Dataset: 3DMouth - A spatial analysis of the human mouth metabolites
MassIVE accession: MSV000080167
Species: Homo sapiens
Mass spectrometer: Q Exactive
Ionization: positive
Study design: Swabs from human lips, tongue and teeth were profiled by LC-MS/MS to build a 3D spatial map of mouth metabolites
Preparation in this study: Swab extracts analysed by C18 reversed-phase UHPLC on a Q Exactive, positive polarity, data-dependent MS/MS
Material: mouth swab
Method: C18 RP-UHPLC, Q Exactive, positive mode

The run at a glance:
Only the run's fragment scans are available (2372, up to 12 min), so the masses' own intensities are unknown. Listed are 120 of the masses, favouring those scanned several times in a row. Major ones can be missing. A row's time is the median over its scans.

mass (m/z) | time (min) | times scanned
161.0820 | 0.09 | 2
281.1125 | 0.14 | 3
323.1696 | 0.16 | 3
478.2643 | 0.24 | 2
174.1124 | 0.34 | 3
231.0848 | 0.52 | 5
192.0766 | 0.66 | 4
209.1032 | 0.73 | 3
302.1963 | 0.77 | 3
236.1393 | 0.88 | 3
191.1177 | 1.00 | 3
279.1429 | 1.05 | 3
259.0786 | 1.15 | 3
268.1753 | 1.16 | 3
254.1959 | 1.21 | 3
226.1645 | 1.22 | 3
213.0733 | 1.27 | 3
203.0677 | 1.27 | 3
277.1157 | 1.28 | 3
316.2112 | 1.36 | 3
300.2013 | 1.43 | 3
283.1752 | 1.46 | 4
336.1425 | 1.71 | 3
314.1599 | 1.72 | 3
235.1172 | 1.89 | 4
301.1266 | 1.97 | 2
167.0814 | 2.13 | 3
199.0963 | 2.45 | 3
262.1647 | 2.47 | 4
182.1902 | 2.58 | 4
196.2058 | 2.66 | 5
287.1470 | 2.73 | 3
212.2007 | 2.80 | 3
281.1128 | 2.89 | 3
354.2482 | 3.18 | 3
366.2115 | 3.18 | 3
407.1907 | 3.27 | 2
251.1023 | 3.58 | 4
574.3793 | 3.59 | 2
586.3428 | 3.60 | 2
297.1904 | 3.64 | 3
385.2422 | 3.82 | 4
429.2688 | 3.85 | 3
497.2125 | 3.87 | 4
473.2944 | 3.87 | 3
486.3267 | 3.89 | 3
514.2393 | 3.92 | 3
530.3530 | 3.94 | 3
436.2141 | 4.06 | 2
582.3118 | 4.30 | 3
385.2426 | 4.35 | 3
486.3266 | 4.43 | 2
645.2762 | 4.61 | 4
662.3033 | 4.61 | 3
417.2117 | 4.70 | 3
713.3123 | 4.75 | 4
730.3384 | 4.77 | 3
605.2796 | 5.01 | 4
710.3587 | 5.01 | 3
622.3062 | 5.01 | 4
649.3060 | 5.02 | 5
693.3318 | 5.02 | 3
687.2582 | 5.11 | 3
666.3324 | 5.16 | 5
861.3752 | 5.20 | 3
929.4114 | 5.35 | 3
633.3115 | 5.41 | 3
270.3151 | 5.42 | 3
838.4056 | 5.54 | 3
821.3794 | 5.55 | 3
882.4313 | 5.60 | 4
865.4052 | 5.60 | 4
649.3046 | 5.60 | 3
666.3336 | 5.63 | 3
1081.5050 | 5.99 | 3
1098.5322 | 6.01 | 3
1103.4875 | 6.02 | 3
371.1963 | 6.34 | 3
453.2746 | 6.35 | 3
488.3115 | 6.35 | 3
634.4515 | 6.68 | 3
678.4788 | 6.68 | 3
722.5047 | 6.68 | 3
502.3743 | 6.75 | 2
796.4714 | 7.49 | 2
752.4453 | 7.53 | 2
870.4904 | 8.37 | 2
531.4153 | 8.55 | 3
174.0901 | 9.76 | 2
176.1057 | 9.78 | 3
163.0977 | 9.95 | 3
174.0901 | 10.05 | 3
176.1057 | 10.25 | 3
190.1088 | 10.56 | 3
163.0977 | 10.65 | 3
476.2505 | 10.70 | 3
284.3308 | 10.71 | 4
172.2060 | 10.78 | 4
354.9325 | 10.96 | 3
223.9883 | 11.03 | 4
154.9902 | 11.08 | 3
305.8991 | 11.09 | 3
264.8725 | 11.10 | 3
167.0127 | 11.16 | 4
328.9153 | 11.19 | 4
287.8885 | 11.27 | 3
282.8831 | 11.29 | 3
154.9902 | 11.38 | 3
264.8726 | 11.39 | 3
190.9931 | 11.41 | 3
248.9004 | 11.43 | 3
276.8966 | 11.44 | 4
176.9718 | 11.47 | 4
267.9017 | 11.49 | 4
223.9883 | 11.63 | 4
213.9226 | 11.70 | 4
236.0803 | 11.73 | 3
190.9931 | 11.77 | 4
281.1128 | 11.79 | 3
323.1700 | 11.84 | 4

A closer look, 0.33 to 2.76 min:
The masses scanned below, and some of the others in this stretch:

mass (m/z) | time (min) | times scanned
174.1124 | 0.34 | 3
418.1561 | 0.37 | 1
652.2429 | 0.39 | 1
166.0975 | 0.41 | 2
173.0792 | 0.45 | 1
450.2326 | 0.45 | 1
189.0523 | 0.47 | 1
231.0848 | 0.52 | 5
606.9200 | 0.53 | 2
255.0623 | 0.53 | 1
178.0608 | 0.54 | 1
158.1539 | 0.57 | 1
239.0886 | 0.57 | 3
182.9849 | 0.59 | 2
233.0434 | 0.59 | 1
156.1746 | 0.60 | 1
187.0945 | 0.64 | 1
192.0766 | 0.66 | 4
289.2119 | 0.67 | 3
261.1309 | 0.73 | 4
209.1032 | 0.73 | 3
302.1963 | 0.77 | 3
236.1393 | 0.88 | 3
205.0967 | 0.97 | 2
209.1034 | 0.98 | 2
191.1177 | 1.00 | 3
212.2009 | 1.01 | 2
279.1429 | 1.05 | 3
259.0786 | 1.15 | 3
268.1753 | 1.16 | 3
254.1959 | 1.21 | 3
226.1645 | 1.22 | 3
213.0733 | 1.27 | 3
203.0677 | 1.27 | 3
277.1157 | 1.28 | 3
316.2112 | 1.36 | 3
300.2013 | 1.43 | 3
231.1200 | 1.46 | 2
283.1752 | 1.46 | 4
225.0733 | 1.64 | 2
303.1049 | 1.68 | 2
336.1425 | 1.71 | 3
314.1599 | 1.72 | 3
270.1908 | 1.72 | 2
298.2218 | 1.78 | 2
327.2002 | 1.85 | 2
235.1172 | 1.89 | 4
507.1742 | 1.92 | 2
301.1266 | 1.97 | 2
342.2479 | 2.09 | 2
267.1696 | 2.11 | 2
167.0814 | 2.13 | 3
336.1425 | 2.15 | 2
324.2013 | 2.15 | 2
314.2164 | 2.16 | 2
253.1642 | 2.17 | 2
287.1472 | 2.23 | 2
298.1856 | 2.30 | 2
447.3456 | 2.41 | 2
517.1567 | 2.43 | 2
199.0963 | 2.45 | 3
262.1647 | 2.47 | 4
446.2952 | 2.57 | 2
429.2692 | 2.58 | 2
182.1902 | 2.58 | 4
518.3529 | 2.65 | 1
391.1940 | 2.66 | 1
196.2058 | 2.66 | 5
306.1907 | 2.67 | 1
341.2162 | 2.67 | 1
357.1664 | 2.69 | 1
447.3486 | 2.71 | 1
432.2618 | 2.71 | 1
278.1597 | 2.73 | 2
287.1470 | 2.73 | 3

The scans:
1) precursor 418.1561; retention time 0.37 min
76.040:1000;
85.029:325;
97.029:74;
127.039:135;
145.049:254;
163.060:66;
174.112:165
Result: Low-mass fragments fit 85.029 C4H5O2+, 76.040 C2H6NO2+. No formula scored well. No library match.

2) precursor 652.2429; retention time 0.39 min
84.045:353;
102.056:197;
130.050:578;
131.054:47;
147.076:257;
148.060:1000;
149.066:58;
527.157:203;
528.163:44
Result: Low-mass fragments fit 147.076 C5H11N2O3+, 130.050 C5H8NO3+, 102.056 C4H8NO2+, 84.045 C4H6NO+. Possible markers: 84.045 (glutamate or glutamine fragment). No formula scored well. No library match.

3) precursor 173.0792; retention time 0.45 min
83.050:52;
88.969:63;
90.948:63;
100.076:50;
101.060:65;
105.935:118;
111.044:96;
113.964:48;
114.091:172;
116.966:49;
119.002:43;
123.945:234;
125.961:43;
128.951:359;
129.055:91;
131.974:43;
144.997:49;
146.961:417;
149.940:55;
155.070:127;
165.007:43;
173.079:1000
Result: No formula scored well. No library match.

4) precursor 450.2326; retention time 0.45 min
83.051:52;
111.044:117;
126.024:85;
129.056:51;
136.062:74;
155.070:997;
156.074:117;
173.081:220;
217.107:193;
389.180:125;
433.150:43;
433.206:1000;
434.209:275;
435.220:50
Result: Likely 1,4,7,14,17,20-hexaoxacyclohexacosane-8,13,21,26-tetrone, O=C1CCCCC(=O)OCCOCCOC(=O)CCCCC(=O)OCCOCCO1 (C20H32O10, [M+NH4]+). Confidence 0.73. Class: Carboxylic acids and derivatives.
Chance of each structure for C20H32O10 [M+NH4]+: 0.73 1,4,7,14,17,20-hexaoxacyclohexacosane-8,13,21,26-tetrone, O=C1CCCCC(=O)OCCOCCOC(=O)CCCCC(=O)OCCOCCO1; 0.27 other
Peak formulas, by exact mass: 83.051 = C5H7O+; 111.044 = C6H7O2+; 173.081 = C8H13O4+; 217.107 = C10H17O5+; 389.180 = C18H29O9+ (loss of C2H7NO); 433.206 = C20H33O10+ (loss of NH3)

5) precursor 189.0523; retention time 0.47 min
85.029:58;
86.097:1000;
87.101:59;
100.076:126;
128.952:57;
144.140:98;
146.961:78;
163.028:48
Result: Low-mass fragments fit 85.029 C4H5O2+. No formula scored well. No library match.

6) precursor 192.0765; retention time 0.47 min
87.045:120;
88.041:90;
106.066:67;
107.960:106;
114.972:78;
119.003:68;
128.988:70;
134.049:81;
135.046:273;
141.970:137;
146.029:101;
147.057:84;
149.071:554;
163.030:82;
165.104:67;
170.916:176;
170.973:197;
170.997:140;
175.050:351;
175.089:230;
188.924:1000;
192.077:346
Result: Ion formula probably C9H10N3O2+. Some main peaks are unassigned, so the spectrum may be mixed.

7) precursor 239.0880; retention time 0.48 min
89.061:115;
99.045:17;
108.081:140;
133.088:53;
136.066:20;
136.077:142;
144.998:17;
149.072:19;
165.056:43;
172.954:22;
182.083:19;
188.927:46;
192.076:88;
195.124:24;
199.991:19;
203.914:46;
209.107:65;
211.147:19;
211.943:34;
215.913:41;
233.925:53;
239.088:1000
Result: Ion formula probably C10H16NaO5+. Another ion of the same compound would help confirm this.

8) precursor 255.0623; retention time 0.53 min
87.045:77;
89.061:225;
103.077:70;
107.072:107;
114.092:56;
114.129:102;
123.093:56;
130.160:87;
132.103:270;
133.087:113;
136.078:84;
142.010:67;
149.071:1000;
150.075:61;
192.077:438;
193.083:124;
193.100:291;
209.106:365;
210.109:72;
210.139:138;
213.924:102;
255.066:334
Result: Low-mass fragments fit 103.077 C5H11O2+, 89.061 C4H9O2+, 87.045 C4H7O2+. Possible markers: 89.061 (polyethylene glycol unit). No formula scored well. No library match.

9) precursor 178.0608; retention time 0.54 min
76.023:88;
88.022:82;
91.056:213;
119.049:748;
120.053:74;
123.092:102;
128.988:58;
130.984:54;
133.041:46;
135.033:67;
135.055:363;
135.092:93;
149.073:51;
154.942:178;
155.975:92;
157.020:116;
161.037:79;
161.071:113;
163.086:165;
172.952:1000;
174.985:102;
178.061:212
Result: Ion formula C8H8N3O2+; adduct and structure open.

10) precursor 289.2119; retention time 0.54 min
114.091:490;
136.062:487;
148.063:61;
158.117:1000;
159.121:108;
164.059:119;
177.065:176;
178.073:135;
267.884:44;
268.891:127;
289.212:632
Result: Likely formula C14H28N2O4 ([M+H]+, ion C14H29N2O4+). Confidence 0.78.
Peak formulas, by exact mass: 114.091 = C6H12NO+; 136.062 = C4H10NO4+; 158.117 = C8H16NO2+; 289.212 = C14H29N2O4+ precursor

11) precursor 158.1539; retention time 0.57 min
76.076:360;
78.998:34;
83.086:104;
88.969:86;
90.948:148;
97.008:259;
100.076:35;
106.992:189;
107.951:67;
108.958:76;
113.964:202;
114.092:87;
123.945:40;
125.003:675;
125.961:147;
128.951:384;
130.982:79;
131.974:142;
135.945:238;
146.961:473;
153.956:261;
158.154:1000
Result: Likely formula C9H19NO ([M+H]+, ion C9H20NO+). Some main peaks are unassigned, so the spectrum may be mixed.

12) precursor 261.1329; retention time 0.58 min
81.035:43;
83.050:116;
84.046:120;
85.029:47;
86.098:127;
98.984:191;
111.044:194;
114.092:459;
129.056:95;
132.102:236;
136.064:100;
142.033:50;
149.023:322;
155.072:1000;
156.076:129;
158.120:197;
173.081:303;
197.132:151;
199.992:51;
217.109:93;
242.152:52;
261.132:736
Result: Low-mass fragments fit 86.098 C5H12N+, 84.046 C4H6NO+, 83.050 C5H7O+. No formula scored well. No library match.

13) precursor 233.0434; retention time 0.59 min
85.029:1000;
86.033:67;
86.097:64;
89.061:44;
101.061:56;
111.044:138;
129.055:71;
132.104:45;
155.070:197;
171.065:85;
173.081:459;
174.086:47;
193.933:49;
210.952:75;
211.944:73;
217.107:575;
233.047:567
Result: Ion formula probably C12H9O5+. The call may need more than this one scan.

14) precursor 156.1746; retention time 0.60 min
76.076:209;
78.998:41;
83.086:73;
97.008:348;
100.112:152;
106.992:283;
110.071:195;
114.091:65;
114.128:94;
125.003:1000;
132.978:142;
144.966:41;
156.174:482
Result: Ion formula C10H22N+; adduct and structure open. Some main peaks are unassigned, so the spectrum may be mixed.

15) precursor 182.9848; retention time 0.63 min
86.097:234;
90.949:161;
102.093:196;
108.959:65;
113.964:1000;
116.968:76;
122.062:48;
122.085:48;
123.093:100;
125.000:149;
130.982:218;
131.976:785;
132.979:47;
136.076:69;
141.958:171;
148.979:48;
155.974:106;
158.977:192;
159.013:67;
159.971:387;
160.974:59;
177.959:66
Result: Reads as inorganic or metal-containing ion. A better scan would help confirm this. Confidence 0.78.

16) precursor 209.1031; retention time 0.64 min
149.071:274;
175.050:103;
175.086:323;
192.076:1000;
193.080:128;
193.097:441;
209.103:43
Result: Likely formula C9H12N4O2 ([M+H]+, ion C9H13N4O2+). Confidence 0.72.
Chance of each structure for C9H12N4O2 [M+H]+: 0.41 [3-(carbamoylamino)-4-methylphenyl]urea, Cc1ccc(NC(N)=O)cc1NC(N)=O; 0.03 [3-(carbamoylamino)-2-methylphenyl]urea, Cc1c(NC(N)=O)cccc1NC(N)=O; 0.56 other
Peak formulas, by exact mass: 149.071 = C8H9N2O+ (loss of CH4N2O); 192.076 = C9H10N3O2+ (loss of NH3); 209.103 = C9H13N4O2+ precursor

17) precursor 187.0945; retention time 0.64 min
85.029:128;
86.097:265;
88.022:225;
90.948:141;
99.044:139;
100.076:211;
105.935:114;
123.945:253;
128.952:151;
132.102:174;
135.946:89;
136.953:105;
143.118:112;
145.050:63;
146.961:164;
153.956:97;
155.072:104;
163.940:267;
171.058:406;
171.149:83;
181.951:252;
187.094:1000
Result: Reads as inorganic or metal-containing ion. A better scan would help confirm this. Confidence 0.78.

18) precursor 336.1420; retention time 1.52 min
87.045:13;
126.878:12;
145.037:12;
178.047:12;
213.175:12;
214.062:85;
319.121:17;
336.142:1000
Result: Ion formula probably C16H19N5NaO2+. A better scan would help confirm this. Confidence 0.73.
Peak formulas, by exact mass: 87.045 = C4H7O2+; 145.037 = C6H6N2NaO+; 178.047 = C5H7N4NaO2+•; 336.142 = C16H19N5NaO2+ precursor

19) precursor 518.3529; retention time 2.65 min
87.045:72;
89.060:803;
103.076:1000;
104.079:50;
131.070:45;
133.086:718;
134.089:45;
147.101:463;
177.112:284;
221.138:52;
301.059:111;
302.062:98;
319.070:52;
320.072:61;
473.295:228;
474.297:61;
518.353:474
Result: Neutral losses: C2H7N to 473.295. Low-mass fragments fit 89.060 C4H9O2+, 87.045 C4H7O2+. Possible markers: 89.060 (polyethylene glycol unit). No formula scored well. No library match.

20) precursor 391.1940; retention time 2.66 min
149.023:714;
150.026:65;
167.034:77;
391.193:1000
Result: Likely formula C16H32O9 ([M+Na]+, ion C16H32NaO9+). Confidence 0.84. Class: Carboxylic acids and derivatives. Another ion of the same compound would help confirm this.
Peak formulas, by exact mass: 149.023 = C8H5O3+; 167.034 = C8H7O4+; 391.193 = C16H32NaO9+ precursor

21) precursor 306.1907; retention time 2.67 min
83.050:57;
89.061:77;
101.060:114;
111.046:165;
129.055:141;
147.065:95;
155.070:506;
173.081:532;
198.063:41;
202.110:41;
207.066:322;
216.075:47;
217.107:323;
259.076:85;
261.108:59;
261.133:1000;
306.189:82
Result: Neutral losses: C2H7N to 261.133. Tentative formulas, best first: C14H28NO6+ 0.62. Under C14H28NO6+: fragments: 261.133 C12H21O6+, 217.107 C10H17O5+, 173.081 C8H13O4+, 147.065 C6H11O4+, 129.055 C6H9O3+, 101.060 C5H9O2+, 89.061 C4H9O2+, 83.050 C5H7O+. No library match.

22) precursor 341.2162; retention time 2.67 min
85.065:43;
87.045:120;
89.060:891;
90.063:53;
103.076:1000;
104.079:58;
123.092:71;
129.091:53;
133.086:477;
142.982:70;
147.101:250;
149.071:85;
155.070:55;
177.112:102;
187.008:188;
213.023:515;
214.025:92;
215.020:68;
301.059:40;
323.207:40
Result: Likely formula C15H32O8 ([M+H]+, ion C15H33O8+). Confidence 0.82. Class: Organooxygen compounds.
Chance of each structure for C15H32O8 [M+H]+: 0.08 CC(O)COCCOCCOCCOCCOCCOCCO; 0.05 OCCCOCCOCCOCCOCCOCCOCCO; 0.04 COCCOCCOCCOCCOCCOCCOCCO; 0.83 other
Peak formulas, by exact mass: 85.065 = C5H9O+; 87.045 = C4H7O2+; 89.060 = C4H9O2+; 103.076 = C5H11O2+; 129.091 = C7H13O2+; 147.101 = C7H15O3+; 177.112 = C8H17O4+; 323.207 = C15H31O7+ (loss of H2O)

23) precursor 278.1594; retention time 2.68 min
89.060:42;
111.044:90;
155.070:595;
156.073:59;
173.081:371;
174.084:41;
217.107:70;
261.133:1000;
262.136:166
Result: Tentatively 1,4,7,10-tetraoxacyclohexadecane-11,16-dione, O=C1CCCCC(=O)OCCOCCOCCO1 (C12H20O6, [M+NH4]+). Confidence 0.61.
Chance of each structure for C12H20O6 [M+NH4]+: 0.61 1,4,7,10-tetraoxacyclohexadecane-11,16-dione, O=C1CCCCC(=O)OCCOCCOCCO1; 0.39 other
Peak formulas, by exact mass: 89.060 = C4H9O2+; 111.044 = C6H7O2+; 173.081 = C8H13O4+; 217.107 = C10H17O5+ (loss of C2H7NO); 261.133 = C12H21O6+ (loss of NH3)

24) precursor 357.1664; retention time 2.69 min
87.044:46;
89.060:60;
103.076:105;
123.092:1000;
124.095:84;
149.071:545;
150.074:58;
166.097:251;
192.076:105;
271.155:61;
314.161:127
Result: Ion formula probably C17H21N6O3+. Confidence 0.53.
Peak formulas, by exact mass: 87.044 = C4H7O2+; 103.076 = C5H11O2+; 123.092 = C7H11N2+; 149.071 = C8H9N2O+; 166.097 = C8H12N3O+; 192.076 = C9H10N3O2+; 271.155 = C15H19N4O+ (loss of C2H2N2O2); 314.161 = C16H20N5O2+ (loss of HNCO)

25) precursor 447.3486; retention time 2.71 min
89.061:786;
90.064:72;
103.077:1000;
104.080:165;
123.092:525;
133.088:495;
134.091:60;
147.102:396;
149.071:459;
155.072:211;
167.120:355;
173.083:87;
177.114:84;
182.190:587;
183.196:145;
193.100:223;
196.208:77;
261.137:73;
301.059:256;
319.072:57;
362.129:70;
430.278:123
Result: Low-mass fragments fit 123.092 C7H11N2+, 103.077 C5H11O2+, 89.061 C4H9O2+. Possible markers: 89.061 (polyethylene glycol unit). No formula scored well. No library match.

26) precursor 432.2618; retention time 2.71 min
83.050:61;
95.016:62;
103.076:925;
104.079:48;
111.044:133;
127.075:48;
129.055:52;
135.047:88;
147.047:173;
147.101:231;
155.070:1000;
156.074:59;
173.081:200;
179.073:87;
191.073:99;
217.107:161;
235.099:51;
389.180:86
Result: No formula scored well. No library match.

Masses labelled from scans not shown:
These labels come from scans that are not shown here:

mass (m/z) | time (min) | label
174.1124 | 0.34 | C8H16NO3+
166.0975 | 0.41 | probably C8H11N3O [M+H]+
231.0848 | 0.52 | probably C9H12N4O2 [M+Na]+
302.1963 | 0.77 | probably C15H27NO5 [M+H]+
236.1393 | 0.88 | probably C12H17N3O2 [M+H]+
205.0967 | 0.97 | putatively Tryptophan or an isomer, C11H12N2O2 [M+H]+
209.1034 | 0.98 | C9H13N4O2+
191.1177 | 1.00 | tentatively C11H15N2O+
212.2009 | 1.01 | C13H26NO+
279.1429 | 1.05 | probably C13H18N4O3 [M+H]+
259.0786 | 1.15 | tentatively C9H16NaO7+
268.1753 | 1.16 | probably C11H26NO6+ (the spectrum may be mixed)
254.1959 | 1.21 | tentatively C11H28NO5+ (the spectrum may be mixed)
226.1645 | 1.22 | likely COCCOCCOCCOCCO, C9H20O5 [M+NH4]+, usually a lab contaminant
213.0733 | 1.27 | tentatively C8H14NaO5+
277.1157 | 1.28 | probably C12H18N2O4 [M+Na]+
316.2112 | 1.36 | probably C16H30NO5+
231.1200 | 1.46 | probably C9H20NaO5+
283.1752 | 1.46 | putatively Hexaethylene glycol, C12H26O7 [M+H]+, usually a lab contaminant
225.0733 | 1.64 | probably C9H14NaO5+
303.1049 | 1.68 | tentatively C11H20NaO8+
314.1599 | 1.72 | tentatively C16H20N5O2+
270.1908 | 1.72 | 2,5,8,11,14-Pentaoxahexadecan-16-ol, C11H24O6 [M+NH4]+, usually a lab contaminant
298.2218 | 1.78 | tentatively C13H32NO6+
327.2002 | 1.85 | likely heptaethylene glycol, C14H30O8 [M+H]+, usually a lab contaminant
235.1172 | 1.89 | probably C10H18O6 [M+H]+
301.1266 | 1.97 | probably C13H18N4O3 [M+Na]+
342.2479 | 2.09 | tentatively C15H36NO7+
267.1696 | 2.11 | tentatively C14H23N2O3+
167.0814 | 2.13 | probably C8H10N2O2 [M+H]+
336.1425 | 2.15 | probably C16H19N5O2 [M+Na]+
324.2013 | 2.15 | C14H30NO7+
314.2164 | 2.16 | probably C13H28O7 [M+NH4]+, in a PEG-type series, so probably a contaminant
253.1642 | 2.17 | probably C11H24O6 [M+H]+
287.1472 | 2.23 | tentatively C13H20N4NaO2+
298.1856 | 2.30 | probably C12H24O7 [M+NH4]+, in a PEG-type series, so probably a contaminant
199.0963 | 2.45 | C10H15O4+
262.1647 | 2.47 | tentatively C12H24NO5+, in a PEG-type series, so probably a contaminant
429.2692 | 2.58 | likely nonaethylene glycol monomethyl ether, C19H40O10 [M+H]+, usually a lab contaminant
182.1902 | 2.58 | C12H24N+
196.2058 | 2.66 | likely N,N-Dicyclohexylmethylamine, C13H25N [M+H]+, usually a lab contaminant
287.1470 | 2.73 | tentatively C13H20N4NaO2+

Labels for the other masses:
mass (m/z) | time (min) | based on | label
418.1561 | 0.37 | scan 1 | unknown
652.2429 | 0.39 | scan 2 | unknown
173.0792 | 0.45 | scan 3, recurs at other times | unknown (perhaps background, or a peak's tail)
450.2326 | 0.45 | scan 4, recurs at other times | likely 1,4,7,14,17,20-hexaoxacyclohexacosane-8,13,21,26-tetrone, C20H32O10 [M+NH4]+, usually a lab contaminant (perhaps background, or a peak's tail)
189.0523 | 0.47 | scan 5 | unknown
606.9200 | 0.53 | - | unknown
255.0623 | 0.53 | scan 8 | unknown
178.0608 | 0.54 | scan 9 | probably C8H8N3O2+
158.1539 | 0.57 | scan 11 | probably C9H19NO [M+H]+ (the spectrum may be mixed)
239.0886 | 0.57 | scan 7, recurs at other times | tentatively C10H16NaO5+ (perhaps background, or a peak's tail)
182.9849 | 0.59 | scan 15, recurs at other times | probably an inorganic or metal-containing ion (perhaps background, or a peak's tail)
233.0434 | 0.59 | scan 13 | tentatively C12H9O5+
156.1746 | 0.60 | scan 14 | probably C10H22N+ (the spectrum may be mixed)
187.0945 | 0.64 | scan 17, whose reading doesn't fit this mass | unknown
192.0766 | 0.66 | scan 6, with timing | probably [M+H-NH3]+ of the molecule that gives 209.1032 (C9H12N4O2)
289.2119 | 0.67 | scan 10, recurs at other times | probably C14H28N2O4 [M+H]+ (perhaps background, or a peak's tail)
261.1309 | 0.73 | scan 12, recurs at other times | unknown (perhaps background, or a peak's tail)
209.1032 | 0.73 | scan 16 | probably C9H12N4O2 [M+H]+
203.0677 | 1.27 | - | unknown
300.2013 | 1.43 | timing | probably [M+NH4]+ of the molecule that gives 283.1752 (putatively Hexaethylene glycol), usually a lab contaminant
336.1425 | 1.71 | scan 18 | tentatively C16H19N5NaO2+
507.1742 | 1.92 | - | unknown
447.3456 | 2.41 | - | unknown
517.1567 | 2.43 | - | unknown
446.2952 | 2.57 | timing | probably [M+NH4]+ of the molecule that gives 429.2692 (likely nonaethylene glycol monomethyl ether), usually a lab contaminant
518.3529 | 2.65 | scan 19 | unknown
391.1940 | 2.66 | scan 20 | probably C16H32O9 [M+Na]+
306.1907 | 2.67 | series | likely an ethoxylated polymer, in a series 44.026 Da apart in neutral mass
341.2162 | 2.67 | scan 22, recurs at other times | probably C15H32O8 [M+H]+ (perhaps background, or a peak's tail)
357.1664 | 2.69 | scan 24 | tentatively C17H21N6O3+
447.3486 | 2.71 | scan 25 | unknown
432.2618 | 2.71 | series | likely an ethoxylated polymer, in a series 44.026 Da apart in neutral mass
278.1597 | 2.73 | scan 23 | tentatively 1,4,7,10-tetraoxacyclohexadecane-11,16-dione, C12H20O6 [M+NH4]+, usually a lab contaminant

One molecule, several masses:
- At 0.73 min, 2 masses probably come from one molecule, C9H12N4O2: 209.1032 [M+H]+ and 192.0766 [M+H-NH3]+.
- At 1.46 min, 2 masses probably come from one molecule, putatively Hexaethylene glycol (C12H26O7), usually a lab contaminant: 283.1752 [M+H]+ and 300.2013 [M+NH4]+.
- At 2.58 min, 2 masses probably come from one molecule, likely nonaethylene glycol monomethyl ether (C19H40O10), usually a lab contaminant: 429.2692 [M+H]+ and 446.2952 [M+NH4]+.